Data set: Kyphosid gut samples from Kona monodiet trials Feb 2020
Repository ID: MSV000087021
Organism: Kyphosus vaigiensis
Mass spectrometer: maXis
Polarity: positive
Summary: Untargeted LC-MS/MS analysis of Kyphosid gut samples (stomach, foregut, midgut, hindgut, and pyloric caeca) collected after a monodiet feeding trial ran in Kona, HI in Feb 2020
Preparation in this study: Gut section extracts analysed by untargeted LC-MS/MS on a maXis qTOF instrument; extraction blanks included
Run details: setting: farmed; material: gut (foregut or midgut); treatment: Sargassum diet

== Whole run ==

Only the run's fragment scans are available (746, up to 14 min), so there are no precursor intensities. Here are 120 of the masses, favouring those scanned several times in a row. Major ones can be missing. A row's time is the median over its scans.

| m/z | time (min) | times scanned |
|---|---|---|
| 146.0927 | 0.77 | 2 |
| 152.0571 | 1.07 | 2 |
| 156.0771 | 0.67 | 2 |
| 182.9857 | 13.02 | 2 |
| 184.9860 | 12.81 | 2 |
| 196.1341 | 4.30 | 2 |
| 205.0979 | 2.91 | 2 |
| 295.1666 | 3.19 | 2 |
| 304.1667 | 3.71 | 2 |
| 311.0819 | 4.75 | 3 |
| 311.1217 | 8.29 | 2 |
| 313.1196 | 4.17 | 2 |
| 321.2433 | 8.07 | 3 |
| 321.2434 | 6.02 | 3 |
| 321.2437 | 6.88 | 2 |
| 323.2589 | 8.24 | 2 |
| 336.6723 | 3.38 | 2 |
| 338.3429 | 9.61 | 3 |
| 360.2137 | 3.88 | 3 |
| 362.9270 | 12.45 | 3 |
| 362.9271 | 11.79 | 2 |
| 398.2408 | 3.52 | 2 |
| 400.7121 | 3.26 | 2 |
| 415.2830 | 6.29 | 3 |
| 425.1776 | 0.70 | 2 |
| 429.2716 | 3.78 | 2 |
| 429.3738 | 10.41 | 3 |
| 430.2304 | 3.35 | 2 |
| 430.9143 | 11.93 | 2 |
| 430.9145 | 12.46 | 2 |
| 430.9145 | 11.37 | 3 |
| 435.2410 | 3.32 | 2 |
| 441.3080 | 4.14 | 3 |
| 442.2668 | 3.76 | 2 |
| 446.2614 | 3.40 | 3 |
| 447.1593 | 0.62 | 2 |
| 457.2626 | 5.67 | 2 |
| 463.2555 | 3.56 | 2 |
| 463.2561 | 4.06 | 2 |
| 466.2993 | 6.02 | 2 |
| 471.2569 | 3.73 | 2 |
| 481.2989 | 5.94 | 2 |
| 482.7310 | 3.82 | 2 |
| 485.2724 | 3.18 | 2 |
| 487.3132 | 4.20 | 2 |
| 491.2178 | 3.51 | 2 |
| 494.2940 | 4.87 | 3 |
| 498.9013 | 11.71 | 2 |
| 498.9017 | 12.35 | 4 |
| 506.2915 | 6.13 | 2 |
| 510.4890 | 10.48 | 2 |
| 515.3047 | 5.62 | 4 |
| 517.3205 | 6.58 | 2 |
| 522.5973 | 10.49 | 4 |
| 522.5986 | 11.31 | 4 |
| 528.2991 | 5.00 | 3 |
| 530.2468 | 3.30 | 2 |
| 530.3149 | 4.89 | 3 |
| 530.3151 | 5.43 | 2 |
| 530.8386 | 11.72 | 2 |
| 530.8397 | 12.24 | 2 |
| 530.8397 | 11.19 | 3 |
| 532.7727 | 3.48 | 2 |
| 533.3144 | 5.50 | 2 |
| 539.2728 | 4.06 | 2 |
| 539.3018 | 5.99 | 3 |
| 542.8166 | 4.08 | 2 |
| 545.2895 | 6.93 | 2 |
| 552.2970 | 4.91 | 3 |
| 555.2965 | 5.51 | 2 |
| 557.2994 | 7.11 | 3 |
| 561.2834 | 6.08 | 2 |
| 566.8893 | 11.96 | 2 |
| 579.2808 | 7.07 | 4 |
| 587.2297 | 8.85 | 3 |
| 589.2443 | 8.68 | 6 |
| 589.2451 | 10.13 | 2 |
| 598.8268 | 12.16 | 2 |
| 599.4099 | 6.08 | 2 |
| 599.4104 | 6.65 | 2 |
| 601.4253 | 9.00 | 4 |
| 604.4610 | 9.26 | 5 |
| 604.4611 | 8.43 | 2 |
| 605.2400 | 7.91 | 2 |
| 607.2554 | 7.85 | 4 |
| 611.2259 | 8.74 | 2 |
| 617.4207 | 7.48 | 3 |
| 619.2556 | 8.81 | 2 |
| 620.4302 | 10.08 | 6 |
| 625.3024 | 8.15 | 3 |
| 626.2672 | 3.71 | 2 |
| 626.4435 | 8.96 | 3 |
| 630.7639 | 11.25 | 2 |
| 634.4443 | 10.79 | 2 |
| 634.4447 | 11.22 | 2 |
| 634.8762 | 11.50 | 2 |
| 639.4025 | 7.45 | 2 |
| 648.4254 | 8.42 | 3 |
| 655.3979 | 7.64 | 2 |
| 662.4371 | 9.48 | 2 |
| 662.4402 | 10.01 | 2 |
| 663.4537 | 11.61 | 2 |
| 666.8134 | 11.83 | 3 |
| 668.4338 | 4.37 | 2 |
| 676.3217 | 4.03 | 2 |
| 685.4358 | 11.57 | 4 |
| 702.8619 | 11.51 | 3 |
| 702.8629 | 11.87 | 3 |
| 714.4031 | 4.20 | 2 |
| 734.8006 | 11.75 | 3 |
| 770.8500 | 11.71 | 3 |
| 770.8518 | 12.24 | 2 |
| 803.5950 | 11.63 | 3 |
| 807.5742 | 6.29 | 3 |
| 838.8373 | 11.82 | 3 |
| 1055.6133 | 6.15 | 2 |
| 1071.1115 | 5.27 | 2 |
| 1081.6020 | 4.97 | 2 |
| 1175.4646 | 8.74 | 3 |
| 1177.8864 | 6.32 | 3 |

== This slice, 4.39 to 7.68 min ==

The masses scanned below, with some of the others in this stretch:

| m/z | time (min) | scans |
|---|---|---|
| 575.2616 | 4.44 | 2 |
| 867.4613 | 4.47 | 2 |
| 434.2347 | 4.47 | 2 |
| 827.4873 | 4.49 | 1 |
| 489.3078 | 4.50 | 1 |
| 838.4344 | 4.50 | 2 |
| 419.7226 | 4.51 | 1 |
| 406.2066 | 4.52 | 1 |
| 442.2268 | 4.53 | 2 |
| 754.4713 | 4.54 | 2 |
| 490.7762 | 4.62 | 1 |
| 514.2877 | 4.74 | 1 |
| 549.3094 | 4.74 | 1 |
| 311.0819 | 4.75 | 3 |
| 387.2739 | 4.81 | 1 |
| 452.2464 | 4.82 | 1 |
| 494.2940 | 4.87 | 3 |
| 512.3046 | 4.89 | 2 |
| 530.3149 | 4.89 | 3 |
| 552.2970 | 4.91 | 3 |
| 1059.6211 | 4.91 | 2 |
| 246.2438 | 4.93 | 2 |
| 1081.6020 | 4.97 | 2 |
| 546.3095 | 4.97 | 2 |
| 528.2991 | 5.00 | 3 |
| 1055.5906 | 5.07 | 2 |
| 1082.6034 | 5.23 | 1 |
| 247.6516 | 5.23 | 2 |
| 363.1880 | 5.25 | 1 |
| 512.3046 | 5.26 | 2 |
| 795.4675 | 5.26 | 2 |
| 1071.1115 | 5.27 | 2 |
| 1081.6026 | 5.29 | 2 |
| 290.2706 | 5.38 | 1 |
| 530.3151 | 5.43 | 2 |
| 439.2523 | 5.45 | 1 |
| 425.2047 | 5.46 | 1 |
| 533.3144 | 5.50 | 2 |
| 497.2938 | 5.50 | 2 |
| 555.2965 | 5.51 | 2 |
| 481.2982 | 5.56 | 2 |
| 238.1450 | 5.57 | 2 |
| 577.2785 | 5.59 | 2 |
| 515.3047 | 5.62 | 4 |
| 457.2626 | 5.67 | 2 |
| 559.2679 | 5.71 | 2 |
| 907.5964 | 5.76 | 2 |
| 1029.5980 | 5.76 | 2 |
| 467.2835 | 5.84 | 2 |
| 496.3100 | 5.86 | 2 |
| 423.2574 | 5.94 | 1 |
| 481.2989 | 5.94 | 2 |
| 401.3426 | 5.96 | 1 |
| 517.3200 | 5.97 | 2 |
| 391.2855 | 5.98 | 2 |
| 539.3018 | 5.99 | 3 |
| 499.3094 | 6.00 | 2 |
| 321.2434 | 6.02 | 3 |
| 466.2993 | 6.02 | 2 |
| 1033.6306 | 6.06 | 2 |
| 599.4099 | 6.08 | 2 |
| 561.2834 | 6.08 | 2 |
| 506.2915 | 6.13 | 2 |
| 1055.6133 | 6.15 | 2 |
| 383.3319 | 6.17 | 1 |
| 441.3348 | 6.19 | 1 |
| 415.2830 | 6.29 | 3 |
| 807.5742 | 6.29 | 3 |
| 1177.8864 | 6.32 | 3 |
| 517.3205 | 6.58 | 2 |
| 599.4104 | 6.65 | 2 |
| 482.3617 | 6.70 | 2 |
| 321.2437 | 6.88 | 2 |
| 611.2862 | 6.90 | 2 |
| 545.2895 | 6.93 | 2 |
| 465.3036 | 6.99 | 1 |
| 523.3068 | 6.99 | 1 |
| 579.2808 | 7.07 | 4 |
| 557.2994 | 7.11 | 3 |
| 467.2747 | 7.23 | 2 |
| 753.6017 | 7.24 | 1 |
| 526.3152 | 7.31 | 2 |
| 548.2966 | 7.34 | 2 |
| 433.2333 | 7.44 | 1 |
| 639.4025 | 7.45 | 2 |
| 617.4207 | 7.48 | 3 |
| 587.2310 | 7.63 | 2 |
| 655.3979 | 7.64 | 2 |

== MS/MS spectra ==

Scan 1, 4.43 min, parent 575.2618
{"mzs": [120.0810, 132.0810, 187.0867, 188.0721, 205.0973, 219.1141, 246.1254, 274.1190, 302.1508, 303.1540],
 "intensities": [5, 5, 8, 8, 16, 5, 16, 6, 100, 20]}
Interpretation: Composition C30H35N6O6+; not identified further. Likely class: Polypeptides.
Peak formulas, by exact mass:
  302.1508: C16H20N3O3+
  274.1190: C14H16N3O3+
  246.1254: C15H18O3+•
  219.1141: C12H15N2O2+
  205.0973: C11H13N2O2+
  187.0867: C11H11N2O+
  132.0810: C9H10N+
  120.0810: C8H10N+

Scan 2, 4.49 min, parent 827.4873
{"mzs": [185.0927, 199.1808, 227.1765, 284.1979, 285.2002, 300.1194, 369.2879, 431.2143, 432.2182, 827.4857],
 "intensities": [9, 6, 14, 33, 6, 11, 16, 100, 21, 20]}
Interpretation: Tentative composition C38H67N8O12+.
Peak formulas, by exact mass:
  827.4857: C38H67N8O12+ precursor
  284.1979: C14H26N3O3+
  227.1765: C12H23N2O2+
  199.1808: C11H23N2O+
  185.0927: C8H13N2O3+

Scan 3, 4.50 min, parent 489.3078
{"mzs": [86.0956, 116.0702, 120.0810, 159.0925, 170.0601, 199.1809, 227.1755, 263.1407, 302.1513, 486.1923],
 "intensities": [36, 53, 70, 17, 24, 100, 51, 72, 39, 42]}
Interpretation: C26H41N4O5+; most likely C26H40N4O5 as [M+H]+. No structure assigned.
Peak formulas, by exact mass:
  263.1407: C14H19N2O3+
  227.1755: C12H23N2O2+
  199.1809: C11H23N2O+
  170.0601: C11H8NO+
  159.0925: C10H11N2+
  120.0810: C8H10N+
  116.0702: C5H10NO2+
  86.0956: C5H12N+
Possible structures for C26H40N4O5 [M+H]+ (probability):
  CCC(C)C(NC(=O)C(N)CC(C)C)C(=O)NC(Cc1ccccc1)C(=O)N1CCCC1C(=O)O (in silico), p=0.07
  CC(C)CC(N)C(=O)NC(CC(C)C)C(=O)NC(Cc1ccccc1)C(=O)N1CCCC1C(=O)O (in silico), p=0.07
  other, p=0.86

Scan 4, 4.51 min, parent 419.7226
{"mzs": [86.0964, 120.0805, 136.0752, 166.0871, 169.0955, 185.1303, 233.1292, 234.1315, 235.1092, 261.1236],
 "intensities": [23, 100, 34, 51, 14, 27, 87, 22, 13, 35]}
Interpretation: Low-mass fragments fit 166.0871 C9H12NO2+, 120.0805 C8H10N+, 86.0964 C5H12N+. Possible markers: 120.0805 (phenylalanine immonium), 86.0964 (leucine or isoleucine immonium).

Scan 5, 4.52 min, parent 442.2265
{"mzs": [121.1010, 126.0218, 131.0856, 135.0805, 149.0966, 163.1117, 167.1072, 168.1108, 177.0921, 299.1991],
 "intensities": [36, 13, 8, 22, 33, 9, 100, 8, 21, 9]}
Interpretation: Tentative formulas, best first: C22H36NO6S+ 0.71; C25H33ClN3O2+ 0.14. If C22H36NO6S+: fragment formulas: 299.1991 C20H27O2+, 177.0921 C11H13O2+, 167.1072 C10H15O2+, 163.1117 C11H15O+, 149.0966 C10H13O+, 135.0805 C9H11O+, 131.0856 C10H11+, 126.0218 C2H8NO3S+, 121.1010 C9H13+.

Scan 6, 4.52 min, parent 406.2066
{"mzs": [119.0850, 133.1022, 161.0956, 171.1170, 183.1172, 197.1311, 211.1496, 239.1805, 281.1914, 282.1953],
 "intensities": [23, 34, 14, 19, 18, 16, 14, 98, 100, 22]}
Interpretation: Low-mass fragments fit 171.1170 C13H15+, 119.0850 C9H11+.

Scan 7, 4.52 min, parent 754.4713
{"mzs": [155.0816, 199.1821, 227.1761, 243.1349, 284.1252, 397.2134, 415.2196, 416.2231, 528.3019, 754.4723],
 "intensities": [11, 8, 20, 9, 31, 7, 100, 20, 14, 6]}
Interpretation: Tentative composition C36H64N7O10+.
Peak formulas, by exact mass:
  754.4723: C36H64N7O10+ precursor
  415.2196: C18H31N4O7+
  227.1761: C12H23N2O2+
  155.0816: C7H11N2O2+

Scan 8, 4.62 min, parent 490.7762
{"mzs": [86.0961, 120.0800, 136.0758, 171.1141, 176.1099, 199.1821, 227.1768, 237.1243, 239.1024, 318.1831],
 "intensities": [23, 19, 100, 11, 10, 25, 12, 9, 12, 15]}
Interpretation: Low-mass fragments fit 120.0800 C8H10N+, 86.0961 C5H12N+. Possible markers: 120.0800 (phenylalanine immonium), 86.0961 (leucine or isoleucine immonium).

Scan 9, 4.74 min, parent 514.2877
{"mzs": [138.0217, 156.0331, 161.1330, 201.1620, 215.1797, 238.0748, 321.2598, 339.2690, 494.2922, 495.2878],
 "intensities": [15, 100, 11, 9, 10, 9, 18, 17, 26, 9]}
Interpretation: Low-mass fragments fit 161.1330 C12H17+.

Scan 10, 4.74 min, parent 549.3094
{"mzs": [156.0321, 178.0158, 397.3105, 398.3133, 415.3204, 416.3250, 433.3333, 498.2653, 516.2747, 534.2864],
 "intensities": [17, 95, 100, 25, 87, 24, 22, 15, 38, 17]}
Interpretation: Tentative composition C27H49O9S+. This ion alone may not settle the call.

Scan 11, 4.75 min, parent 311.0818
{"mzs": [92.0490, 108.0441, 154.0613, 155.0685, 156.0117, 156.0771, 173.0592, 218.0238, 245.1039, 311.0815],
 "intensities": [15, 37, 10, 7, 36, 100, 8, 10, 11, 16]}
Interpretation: [M+H]+ of C12H14N4O4S, probably Sulfadimethoxine, COc1cc(NS(=O)(=O)c2ccc(N)cc2)nc(OC)n1. Likely class: Benzene and substituted derivatives.
Peak formulas, by exact mass:
  311.0815: C12H15N4O4S+ precursor
  245.1039: C12H13N4O2+
  218.0238: C6H8N3O4S+ from *S(=O)(=O)Nc1cc(OC)nc(OC)n1
  156.0771: C6H10N3O2+ from *Nc1cc(OC)nc(OC)n1
  156.0117: C6H6NO2S+ from *S(=O)(=O)c1ccc(N)cc1
  154.0613: C6H8N3O2+ from *Nc1cc(OC)nc(OC)n1
  108.0441: C6H6NO+
  92.0490: C6H6N+ from *c1ccc(N)cc1
Possible structures for C12H14N4O4S [M+H]+ (probability):
  Sulfadimethoxine, COc1cc(NS(=O)(=O)c2ccc(N)cc2)nc(OC)n1, p=0.79
  sulphamoprine, COc1cc(OC)nc(NS(=O)(=O)c2ccc(N)cc2)n1, p=0.09
  Sulfadoxine, COc1ncnc(NS(=O)(=O)c2ccc(N)cc2)c1OC, p=0.05
  other, p=0.07

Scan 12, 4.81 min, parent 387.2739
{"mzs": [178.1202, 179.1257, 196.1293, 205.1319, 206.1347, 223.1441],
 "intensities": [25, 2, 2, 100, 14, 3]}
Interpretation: Composition C20H36N4NaO2+; not identified further.
Peak formulas, by exact mass:
  205.1319: C10H18N2NaO+
  178.1202: C9H17NNaO+

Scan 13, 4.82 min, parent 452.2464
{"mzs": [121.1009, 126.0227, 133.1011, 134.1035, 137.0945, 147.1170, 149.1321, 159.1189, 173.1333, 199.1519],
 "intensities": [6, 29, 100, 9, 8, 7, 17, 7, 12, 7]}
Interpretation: Low-mass fragments fit 173.1333 C13H17+, 149.1321 C11H17+, 147.1170 C11H15+, 133.1011 C10H13+, 121.1009 C9H13+.

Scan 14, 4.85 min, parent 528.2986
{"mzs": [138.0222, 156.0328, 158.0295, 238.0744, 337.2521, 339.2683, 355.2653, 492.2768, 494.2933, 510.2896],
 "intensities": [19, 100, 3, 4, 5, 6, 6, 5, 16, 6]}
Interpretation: C27H46NO7S+; most likely C27H45NO7S as [M+H]+. No structure assigned. A better scan would help confirm this.
Peak formulas, by exact mass:
  510.2896: C27H44NO6S+
  492.2768: C27H42NO5S+
  339.2683: C24H35O+
  337.2521: C24H33O+
  156.0328: C3H10NO4S+
  138.0222: C3H8NO3S+
Possible structures for C27H45NO7S [M+H]+ (probability):
  CC(CCC(=O)NC(CO)CS(=O)(=O)O)C1CCC2C3C(=O)CC4CC(O)CCC4(C)C3CCC12C (in silico), p=0.16
  other, p=0.84

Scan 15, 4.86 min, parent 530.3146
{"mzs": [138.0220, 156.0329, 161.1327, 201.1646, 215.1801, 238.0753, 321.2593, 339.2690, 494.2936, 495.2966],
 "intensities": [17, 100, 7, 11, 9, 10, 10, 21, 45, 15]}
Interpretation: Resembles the [M+H]+ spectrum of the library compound (CC(CCC(=O)NC(CCS(=O)(=O)O)C(=O)O)C1CCC2C3C(O)CC4CC(O)CCC4(C)C3CCC12C, m/z 558.3095); the precursor differs by -CO. That gives C27H47NO7S ([M+H]+).
Peak formulas, by exact mass:
  494.2936: C27H44NO5S+
  339.2690: C24H35O+
  238.0753: C8H16NO5S+
  215.1801: C16H23+
  201.1646: C15H21+
  161.1327: C12H17+
  156.0329: C3H10NO4S+
  138.0220: C3H8NO3S+

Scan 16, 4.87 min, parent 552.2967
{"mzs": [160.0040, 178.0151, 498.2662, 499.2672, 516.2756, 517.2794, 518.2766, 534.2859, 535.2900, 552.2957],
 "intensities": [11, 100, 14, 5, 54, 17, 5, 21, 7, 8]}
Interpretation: Appears at about the same time as scan 15, and the two masses fit one molecule, C27H47NO7S, as [M+H]+ there and [M+Na]+ here. The ion is then C27H47NNaO7S+.
Peak formulas, by exact mass:
  552.2957: C27H47NNaO7S+ precursor
  534.2859: C27H45NNaO6S+
  178.0151: C3H9NNaO4S+
  160.0040: C3H7NNaO3S+

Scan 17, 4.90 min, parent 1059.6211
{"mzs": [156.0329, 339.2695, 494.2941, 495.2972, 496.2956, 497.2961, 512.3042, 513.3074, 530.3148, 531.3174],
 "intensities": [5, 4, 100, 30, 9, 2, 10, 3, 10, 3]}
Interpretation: Tentative composition C54H95N2O14S2+.
Peak formulas, by exact mass:
  496.2956: C23H46NO8S+
  156.0329: C3H10NO4S+
Possible structures for C27H47NO7S [2M+H]+ (probability):
  CC(CCC(=O)NC(CO)CS(=O)(=O)O)C1CCC2C3CCC4CC(O)CCC4(C)C3CC(O)C12C, p=0.11
  CC(CCC(=O)NC(CO)CS(=O)(=O)O)C1CCC2C3C(O)CC4CC(O)CCC4(C)C3CCC12C (in silico), p=0.10
  CC(CCC(=O)N(C)CCS(=O)(=O)O)C1CCC2C3C(O)C(O)C4CC(O)CCC4(C)C3CCC12C, p=0.06
  CC(CCC(=O)NCC(O)CS(=O)(=O)O)C1CCC2C3C(O)CC4CC(O)CCC4(C)C3CCC12C (in silico), p=0.04
  other, p=0.69

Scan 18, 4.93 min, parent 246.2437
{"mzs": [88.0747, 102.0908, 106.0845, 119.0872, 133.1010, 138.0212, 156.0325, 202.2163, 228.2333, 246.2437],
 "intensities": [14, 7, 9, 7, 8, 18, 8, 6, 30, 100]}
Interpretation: Composition C14H32NO2+; not identified further.

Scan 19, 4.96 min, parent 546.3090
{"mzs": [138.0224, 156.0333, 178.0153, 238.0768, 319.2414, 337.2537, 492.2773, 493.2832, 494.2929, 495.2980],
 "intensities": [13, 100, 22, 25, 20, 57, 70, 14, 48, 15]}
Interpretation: C27H48NO8S+; most likely C27H47NO8S as [M+H]+. No structure assigned. Likely class: Steroids and steroid derivatives.
Peak formulas, by exact mass:
  492.2773: C27H42NO5S+
  337.2537: C24H33O+
  319.2414: C24H31+
  238.0768: C19H10+•
  156.0333: C3H10NO4S+
  138.0224: C3H8NO3S+
Possible structures for C27H47NO8S [M+H]+ (probability):
  CC(CCC(=O)NC(CO)CS(=O)(=O)O)C1CCC2C3C(O)CC4CC(O)CCC4(C)C3CC(O)C12C, p=0.12
  CC(CCC(=O)NC(CO)CS(=O)(=O)O)C1CCC2C3C(O)C(O)C4CC(O)CCC4(C)C3CCC12C (in silico), p=0.04
  other, p=0.84

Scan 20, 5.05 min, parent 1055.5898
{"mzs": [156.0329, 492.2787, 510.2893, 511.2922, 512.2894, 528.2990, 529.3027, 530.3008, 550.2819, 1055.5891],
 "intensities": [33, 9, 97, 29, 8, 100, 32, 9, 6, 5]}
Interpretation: Comes out with scan 14, and together they fit one molecule, C27H45NO7S, as [M+H]+ there and [2M+H]+ here. So this ion is probably C54H91N2O14S2+.

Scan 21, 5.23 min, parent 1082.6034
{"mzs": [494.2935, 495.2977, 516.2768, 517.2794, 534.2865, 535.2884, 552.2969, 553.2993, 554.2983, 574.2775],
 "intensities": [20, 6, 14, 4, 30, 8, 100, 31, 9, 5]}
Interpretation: Tentative composition C54H94N2NaO14S2+. What was isolated is the M+1 isotope of that ion.

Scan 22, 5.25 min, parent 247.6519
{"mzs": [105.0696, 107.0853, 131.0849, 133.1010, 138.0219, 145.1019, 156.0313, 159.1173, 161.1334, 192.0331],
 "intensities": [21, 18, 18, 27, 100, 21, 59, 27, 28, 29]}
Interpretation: No annotation.

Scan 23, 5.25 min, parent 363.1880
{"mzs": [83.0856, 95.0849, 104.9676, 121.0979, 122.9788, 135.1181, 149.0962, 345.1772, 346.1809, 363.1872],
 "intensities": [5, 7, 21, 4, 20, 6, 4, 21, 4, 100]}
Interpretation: Losses from the precursor: H2O to 345.1772. Low-mass fragments fit 95.0849 C7H11+, 83.0856 C6H11+.

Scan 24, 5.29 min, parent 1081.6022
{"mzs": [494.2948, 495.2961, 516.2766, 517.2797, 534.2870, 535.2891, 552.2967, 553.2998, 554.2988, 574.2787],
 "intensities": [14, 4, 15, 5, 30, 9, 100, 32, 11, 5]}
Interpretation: Composition C54H94N2NaO14S2+; not identified further. Some main peaks are unassigned, so the spectrum may be mixed.

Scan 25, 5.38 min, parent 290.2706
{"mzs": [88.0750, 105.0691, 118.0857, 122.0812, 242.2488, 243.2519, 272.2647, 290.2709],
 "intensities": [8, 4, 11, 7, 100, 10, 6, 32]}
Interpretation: C16H36NO3+; most likely C16H35NO3 as [M+H]+. No structure assigned. Likely class: Organonitrogen compounds.
Peak formulas, by exact mass:
  290.2709: C16H36NO3+ precursor
  242.2488: C15H32NO+
  122.0812: C4H12NO3+
  118.0857: C5H12NO2+
  88.0750: C4H10NO+
Possible structures for C16H35NO3 [M+H]+ (probability):
  N,N-bis(2-hydroxyethyl)dodecan-1-amine oxide, CCCCCCCCCCCC[N+]([O-])(CCO)CCO, p=0.46
  other, p=0.54

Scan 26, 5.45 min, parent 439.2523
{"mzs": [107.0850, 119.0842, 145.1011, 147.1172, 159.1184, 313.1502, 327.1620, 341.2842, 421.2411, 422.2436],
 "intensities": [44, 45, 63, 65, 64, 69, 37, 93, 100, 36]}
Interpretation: C24H39O5S+; most likely C24H42O7S as [M+H-2H2O]+. No structure assigned. Likely class: Steroids and steroid derivatives.
Peak formulas, by exact mass:
  421.2411: C24H37O4S+
  341.2842: C24H37O+
  327.1620: C17H27O4S+
  147.1172: C11H15+
  145.1011: C11H13+
  107.0850: C8H11+
Possible structures for C24H42O7S [M+H-2H2O]+ (probability):
  Petromyzonol sulfate, CC(CCCOS(=O)(=O)O)C1CCC2C3C(O)CC4CC(O)CCC4(C)C3CC(O)C12C, p=0.47
  CC(CCCO)C1CCC2C3C(O)CC4CC(OS(=O)(=O)O)CCC4(C)C3CC(O)C12C (in silico), p=0.03
  other, p=0.50

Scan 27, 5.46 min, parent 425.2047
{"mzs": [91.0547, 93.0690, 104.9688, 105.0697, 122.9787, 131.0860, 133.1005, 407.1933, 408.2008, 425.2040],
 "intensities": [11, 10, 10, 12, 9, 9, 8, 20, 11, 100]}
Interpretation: Tentative formulas, best first: C18H33O11+ 0.58; C19H29N4O7+ 0.23. Top candidate: [M+H]+ of C18H32O11. If C18H33O11+: assigned ions: 407.1933 C18H31O10+, 133.1005 C10H13+, 131.0860 C10H11+, 105.0697 C8H9+, 93.0690 C7H9+, 91.0547 C7H7+. Losses from the precursor: H2O to 407.1933.

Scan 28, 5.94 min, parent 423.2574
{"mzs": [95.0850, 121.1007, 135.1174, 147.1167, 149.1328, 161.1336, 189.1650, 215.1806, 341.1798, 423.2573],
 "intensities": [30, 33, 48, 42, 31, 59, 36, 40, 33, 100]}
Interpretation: C24H39O4S+; most likely C24H42O6S as [M+H-2H2O]+. No structure assigned.
Peak formulas, by exact mass:
  423.2573: C24H39O4S+ precursor
  341.1798: C18H29O4S+
  215.1806: C16H23+
  149.1328: C11H17+
  147.1167: C11H15+
  135.1174: C10H15+
  121.1007: C9H13+
  95.0850: C7H11+
Possible structures (probability):
  CC(CCCOS(=O)(=O)O)C1CCC2C3C(O)CC4CC(O)CCC4(C)C3CCC12C as [M+H-2H2O]+, p=0.26
  CC(CCCOS(=O)(=O)O)C1CCC2C3CC=C4CC(O)CCC4(C)C3CCC12C as [M+H-H2O]+, p=0.08
  CC(CCCOS(=O)(=O)O)C1CCC2C3CC(O)C4CC(O)CCC4(C)C3CCC12C as [M+H-2H2O]+ (in silico), p=0.03
  other, p=0.63

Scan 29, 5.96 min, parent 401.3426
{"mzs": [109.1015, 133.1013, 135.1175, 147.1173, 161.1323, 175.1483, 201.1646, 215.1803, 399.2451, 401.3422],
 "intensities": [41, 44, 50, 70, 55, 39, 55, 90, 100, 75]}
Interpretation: Composition C27H45O2+; not identified further. Likely class: Steroids and steroid derivatives.
Peak formulas, by exact mass:
  401.3422: C27H45O2+ precursor
  215.1803: C16H23+
  201.1646: C15H21+
  175.1483: C13H19+
  161.1323: C12H17+
  147.1173: C11H15+
  135.1175: C10H15+
  133.1013: C10H13+
  109.1015: C8H13+
Possible structures (probability):
  CC(CCCC(CO)CO)C1CCC2C3C(O)CC4CC(O)CCC4(C)C3CCC12C as [M+H-2H2O]+, p=0.07
  3beta-Hydroxy-5beta-cholestan-26-oic acid, CC(CCCC(C)C1CCC2C3CCC4CC(O)CCC4(C)C3CCC12C)C(=O)O as [M+H-H2O]+, p=0.03
  CC(CCCC(CO)CO)C1CCC2C3CCC4CC(O)CCC4(C)C3CC(O)C12C as [M+H-2H2O]+ (in silico), p=0.03
  other, p=0.87

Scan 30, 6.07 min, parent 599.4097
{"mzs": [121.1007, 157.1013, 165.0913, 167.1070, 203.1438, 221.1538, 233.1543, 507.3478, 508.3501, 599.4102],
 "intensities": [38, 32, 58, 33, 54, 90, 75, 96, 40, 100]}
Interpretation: Tentative composition C40H55O4+.
Peak formulas, by exact mass:
  599.4102: C40H55O4+ precursor
  507.3478: C33H47O4+
  233.1543: C15H21O2+
  221.1538: C14H21O2+
  203.1438: C14H19O+
  167.1070: C10H15O2+
  165.0913: C10H13O2+
  157.1013: C12H13+
  121.1007: C9H13+

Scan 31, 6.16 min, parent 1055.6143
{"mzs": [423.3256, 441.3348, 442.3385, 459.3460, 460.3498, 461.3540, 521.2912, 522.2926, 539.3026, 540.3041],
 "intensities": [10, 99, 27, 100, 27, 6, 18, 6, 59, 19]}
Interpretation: Tentative composition C54H96NaO14S2+.

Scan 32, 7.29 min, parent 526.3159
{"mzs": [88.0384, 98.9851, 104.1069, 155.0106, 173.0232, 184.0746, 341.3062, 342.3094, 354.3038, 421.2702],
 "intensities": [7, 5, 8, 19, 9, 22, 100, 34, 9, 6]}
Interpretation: Tentatively the lipid LPS 18:0 (C24H48NO9P, [M+H]+).
Peak formulas, by exact mass:
  421.2702: C21H42O6P+
  341.3062: C21H41O3+
  184.0746: C12H10NO+
  155.0106: C3H8O5P+
  104.1069: C5H14NO+
  98.9851: H4O4P+
  88.0384: C3H6NO2+

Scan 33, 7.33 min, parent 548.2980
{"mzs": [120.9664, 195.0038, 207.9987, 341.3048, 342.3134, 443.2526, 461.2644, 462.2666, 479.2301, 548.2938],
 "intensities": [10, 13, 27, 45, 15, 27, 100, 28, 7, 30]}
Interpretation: Appears at about the same time as scan 32, and the two masses fit one molecule, C24H48NO9P, as [M+H]+ there and [M+Na]+ here. Tentatively the lipid LPS 18:0 (C24H48NO9P, [M+Na]+).
Peak formulas, by exact mass:
  548.2938: C24H48NNaO9P+ precursor
  443.2526: C21H41NaO6P+
  342.3134: C22H41NNa+
  341.3048: C21H41O3+
  207.9987: C3H8NNaO6P+
  195.0038: C3H9NaO6P+

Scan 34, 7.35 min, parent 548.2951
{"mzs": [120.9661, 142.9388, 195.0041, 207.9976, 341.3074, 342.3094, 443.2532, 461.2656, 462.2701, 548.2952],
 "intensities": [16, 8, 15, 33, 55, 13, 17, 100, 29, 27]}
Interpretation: Comes out with scan 32, and the two masses fit one molecule, C24H48NO9P, as [M+H]+ there and [M+Na]+ here. Tentatively the lipid LPS 18:0 (C24H48NO9P, [M+Na]+).
Peak formulas, by exact mass:
  548.2952: C24H48NNaO9P+ precursor
  207.9976: C3H8NNaO6P+

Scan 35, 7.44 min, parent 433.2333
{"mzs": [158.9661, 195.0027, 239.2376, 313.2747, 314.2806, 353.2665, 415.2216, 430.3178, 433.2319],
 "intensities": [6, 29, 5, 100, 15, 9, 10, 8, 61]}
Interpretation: Composition C19H39NaO7P+; not identified further.

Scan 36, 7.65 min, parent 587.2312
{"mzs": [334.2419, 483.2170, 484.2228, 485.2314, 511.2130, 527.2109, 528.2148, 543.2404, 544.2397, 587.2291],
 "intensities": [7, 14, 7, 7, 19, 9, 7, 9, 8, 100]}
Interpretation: Losses from the precursor: CO2 to 543.2404, C2H4O2 to 527.2109.

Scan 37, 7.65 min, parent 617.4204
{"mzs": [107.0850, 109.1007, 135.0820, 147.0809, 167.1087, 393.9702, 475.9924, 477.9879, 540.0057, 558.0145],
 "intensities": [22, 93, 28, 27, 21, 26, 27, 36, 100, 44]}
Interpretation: Tentative composition C40H57O5+. This ion alone may not settle the call.

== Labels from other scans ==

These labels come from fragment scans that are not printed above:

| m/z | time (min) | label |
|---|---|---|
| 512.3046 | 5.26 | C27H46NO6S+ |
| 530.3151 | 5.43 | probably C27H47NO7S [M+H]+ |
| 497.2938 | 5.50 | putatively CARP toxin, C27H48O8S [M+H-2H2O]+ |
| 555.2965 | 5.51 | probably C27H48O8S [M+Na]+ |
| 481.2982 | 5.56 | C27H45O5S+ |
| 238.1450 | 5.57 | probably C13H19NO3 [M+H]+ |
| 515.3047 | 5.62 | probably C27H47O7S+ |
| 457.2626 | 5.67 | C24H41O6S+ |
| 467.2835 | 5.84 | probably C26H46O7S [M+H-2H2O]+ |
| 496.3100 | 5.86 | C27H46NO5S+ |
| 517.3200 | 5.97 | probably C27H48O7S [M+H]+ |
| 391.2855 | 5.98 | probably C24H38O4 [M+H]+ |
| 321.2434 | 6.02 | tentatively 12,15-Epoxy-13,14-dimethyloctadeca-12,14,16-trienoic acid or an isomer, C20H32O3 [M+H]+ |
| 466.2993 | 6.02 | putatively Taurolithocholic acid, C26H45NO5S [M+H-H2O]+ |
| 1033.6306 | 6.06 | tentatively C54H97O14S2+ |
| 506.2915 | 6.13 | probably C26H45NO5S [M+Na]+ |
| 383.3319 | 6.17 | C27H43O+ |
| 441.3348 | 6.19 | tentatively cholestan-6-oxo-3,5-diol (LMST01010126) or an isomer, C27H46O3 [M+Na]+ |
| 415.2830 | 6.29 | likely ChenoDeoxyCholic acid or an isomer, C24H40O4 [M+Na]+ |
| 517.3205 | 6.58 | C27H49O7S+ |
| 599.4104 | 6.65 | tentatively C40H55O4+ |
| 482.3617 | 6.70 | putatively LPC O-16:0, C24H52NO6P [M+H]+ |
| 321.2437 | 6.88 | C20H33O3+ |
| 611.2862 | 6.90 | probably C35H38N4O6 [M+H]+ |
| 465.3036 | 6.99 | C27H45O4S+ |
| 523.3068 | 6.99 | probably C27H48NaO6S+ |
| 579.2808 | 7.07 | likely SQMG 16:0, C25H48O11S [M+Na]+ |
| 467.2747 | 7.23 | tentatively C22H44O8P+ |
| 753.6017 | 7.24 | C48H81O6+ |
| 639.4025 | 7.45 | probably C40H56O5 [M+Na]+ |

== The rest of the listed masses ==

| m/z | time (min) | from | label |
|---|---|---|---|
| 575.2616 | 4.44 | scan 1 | C30H35N6O6+ |
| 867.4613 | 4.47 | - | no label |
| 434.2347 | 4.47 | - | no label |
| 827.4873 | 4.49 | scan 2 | tentatively C38H67N8O12+ |
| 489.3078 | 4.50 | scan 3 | probably C26H40N4O5 [M+H]+ |
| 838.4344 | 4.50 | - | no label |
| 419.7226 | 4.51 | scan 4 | no label |
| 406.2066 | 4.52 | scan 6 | no label |
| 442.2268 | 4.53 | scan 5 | no label |
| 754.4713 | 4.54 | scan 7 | tentatively C36H64N7O10+ |
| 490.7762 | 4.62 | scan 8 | no label |
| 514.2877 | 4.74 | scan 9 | no label |
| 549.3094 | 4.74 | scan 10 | tentatively C27H49O9S+ |
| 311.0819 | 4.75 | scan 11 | likely Sulfadimethoxine, C12H14N4O4S [M+H]+, often an added standard |
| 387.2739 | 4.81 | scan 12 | C20H36N4NaO2+ |
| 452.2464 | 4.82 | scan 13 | no label |
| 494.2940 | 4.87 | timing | probably [M+H-2H2O]+ of the molecule that gives 530.3149 (C27H47NO7S) |
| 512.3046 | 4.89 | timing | probably [M+H-H2O]+ of the molecule that gives 530.3149 (C27H47NO7S) |
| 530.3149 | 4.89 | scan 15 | probably C27H47NO7S [M+H]+ |
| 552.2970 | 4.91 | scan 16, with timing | probably [M+Na]+ of the molecule that gives 530.3149 (C27H47NO7S) |
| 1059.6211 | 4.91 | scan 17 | tentatively C54H95N2O14S2+ |
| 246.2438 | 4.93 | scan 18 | probably C14H32NO2+ |
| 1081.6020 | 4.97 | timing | probably [2M+Na]+ of the molecule that gives 530.3149 (C27H47NO7S) |
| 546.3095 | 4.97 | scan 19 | probably C27H47NO8S [M+H]+ |
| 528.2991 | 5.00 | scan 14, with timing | probably [M+H-H2O]+ of the molecule that gives 546.3095 (C27H47NO8S) |
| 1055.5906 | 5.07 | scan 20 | tentatively C54H91N2O14S2+ |
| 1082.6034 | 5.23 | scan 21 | perhaps an isotope peak of C54H94N2NaO14S2+ |
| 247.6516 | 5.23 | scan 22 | no label |
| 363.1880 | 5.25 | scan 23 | no label |
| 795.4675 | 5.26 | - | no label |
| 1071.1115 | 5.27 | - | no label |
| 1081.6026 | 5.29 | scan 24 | probably C54H94N2NaO14S2+ (the spectrum may be mixed) |
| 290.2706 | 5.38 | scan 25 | probably C16H35NO3 [M+H]+ |
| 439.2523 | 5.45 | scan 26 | probably C24H42O7S [M+H-2H2O]+ |
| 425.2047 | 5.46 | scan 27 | no label |
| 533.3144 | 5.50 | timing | probably [M+H]+ of the molecule that gives 497.2938 (putatively CARP toxin) |
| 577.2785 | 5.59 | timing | probably [M+2Na-H]+ of the molecule that gives 555.2965 (C27H48O8S) |
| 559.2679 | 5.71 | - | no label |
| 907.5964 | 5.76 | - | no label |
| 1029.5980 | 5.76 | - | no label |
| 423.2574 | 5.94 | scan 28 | probably C24H42O6S [M+H-2H2O]+ |
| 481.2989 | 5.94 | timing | probably [M+H-2H2O]+ of the molecule that gives 517.3200 (C27H48O7S) |
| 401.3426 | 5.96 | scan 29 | C27H45O2+ |
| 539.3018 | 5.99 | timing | probably [M+Na]+ of the molecule that gives 517.3200 (C27H48O7S) |
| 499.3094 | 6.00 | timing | probably [M+H-H2O]+ of the molecule that gives 517.3200 (C27H48O7S) |
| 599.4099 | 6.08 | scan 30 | tentatively C40H55O4+ |
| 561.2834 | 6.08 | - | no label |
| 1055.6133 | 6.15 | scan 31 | tentatively C54H96NaO14S2+ |
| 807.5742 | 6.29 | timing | probably [2M+Na]+ of the molecule that gives 415.2830 (likely ChenoDeoxyCholic acid or an isomer) |
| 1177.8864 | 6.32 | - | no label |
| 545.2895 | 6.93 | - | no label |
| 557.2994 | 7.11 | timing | probably [M+H]+ of the molecule that gives 579.2808 (likely SQMG 16:0) |
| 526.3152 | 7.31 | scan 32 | tentatively LPS 18:0, C24H48NO9P [M+H]+ |
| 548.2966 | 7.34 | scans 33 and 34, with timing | probably [M+Na]+ of the molecule that gives 526.3152 (tentatively LPS 18:0) |
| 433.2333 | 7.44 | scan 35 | probably C19H39NaO7P+ |
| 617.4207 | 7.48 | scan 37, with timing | probably [M+H]+ of the molecule that gives 639.4025 (C40H56O5) |
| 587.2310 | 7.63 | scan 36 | no label |
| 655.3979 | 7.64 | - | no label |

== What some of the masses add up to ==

- At 4.89 min, 5 masses probably come from one molecule, C27H47NO7S: 530.3149 [M+H]+, 552.2970 [M+Na]+, 512.3046 [M+H-H2O]+, 494.2940 [M+H-2H2O]+ and 1081.6020 [2M+Na]+.
- At 4.97 min, 2 masses probably come from one molecule, C27H47NO8S: 546.3095 [M+H]+ and 528.2991 [M+H-H2O]+.
- At 5.50 min, 2 masses probably come from one molecule, putatively CARP toxin (C27H48O8S): 497.2938 [M+H-2H2O]+ and 533.3144 [M+H]+.
- At 5.51 min, 2 masses probably come from one molecule, C27H48O8S: 555.2965 [M+Na]+ and 577.2785 [M+2Na-H]+.
- At 5.97 min, 4 masses probably come from one molecule, C27H48O7S: 517.3200 [M+H]+, 539.3018 [M+Na]+, 499.3094 [M+H-H2O]+ and 481.2989 [M+H-2H2O]+.
- At 6.29 min, 2 masses probably come from one molecule, likely ChenoDeoxyCholic acid or an isomer (C24H40O4): 415.2830 [M+Na]+ and 807.5742 [2M+Na]+.
- At 7.07 min, 2 masses probably come from one molecule, likely SQMG 16:0 (C25H48O11S): 579.2808 [M+Na]+ and 557.2994 [M+H]+.
- At 7.31 min, 2 masses probably come from one molecule, tentatively LPS 18:0 (C24H48NO9P): 526.3152 [M+H]+ and 548.2966 [M+Na]+.
- At 7.45 min, 2 masses probably come from one molecule, C40H56O5: 639.4025 [M+Na]+ and 617.4207 [M+H]+.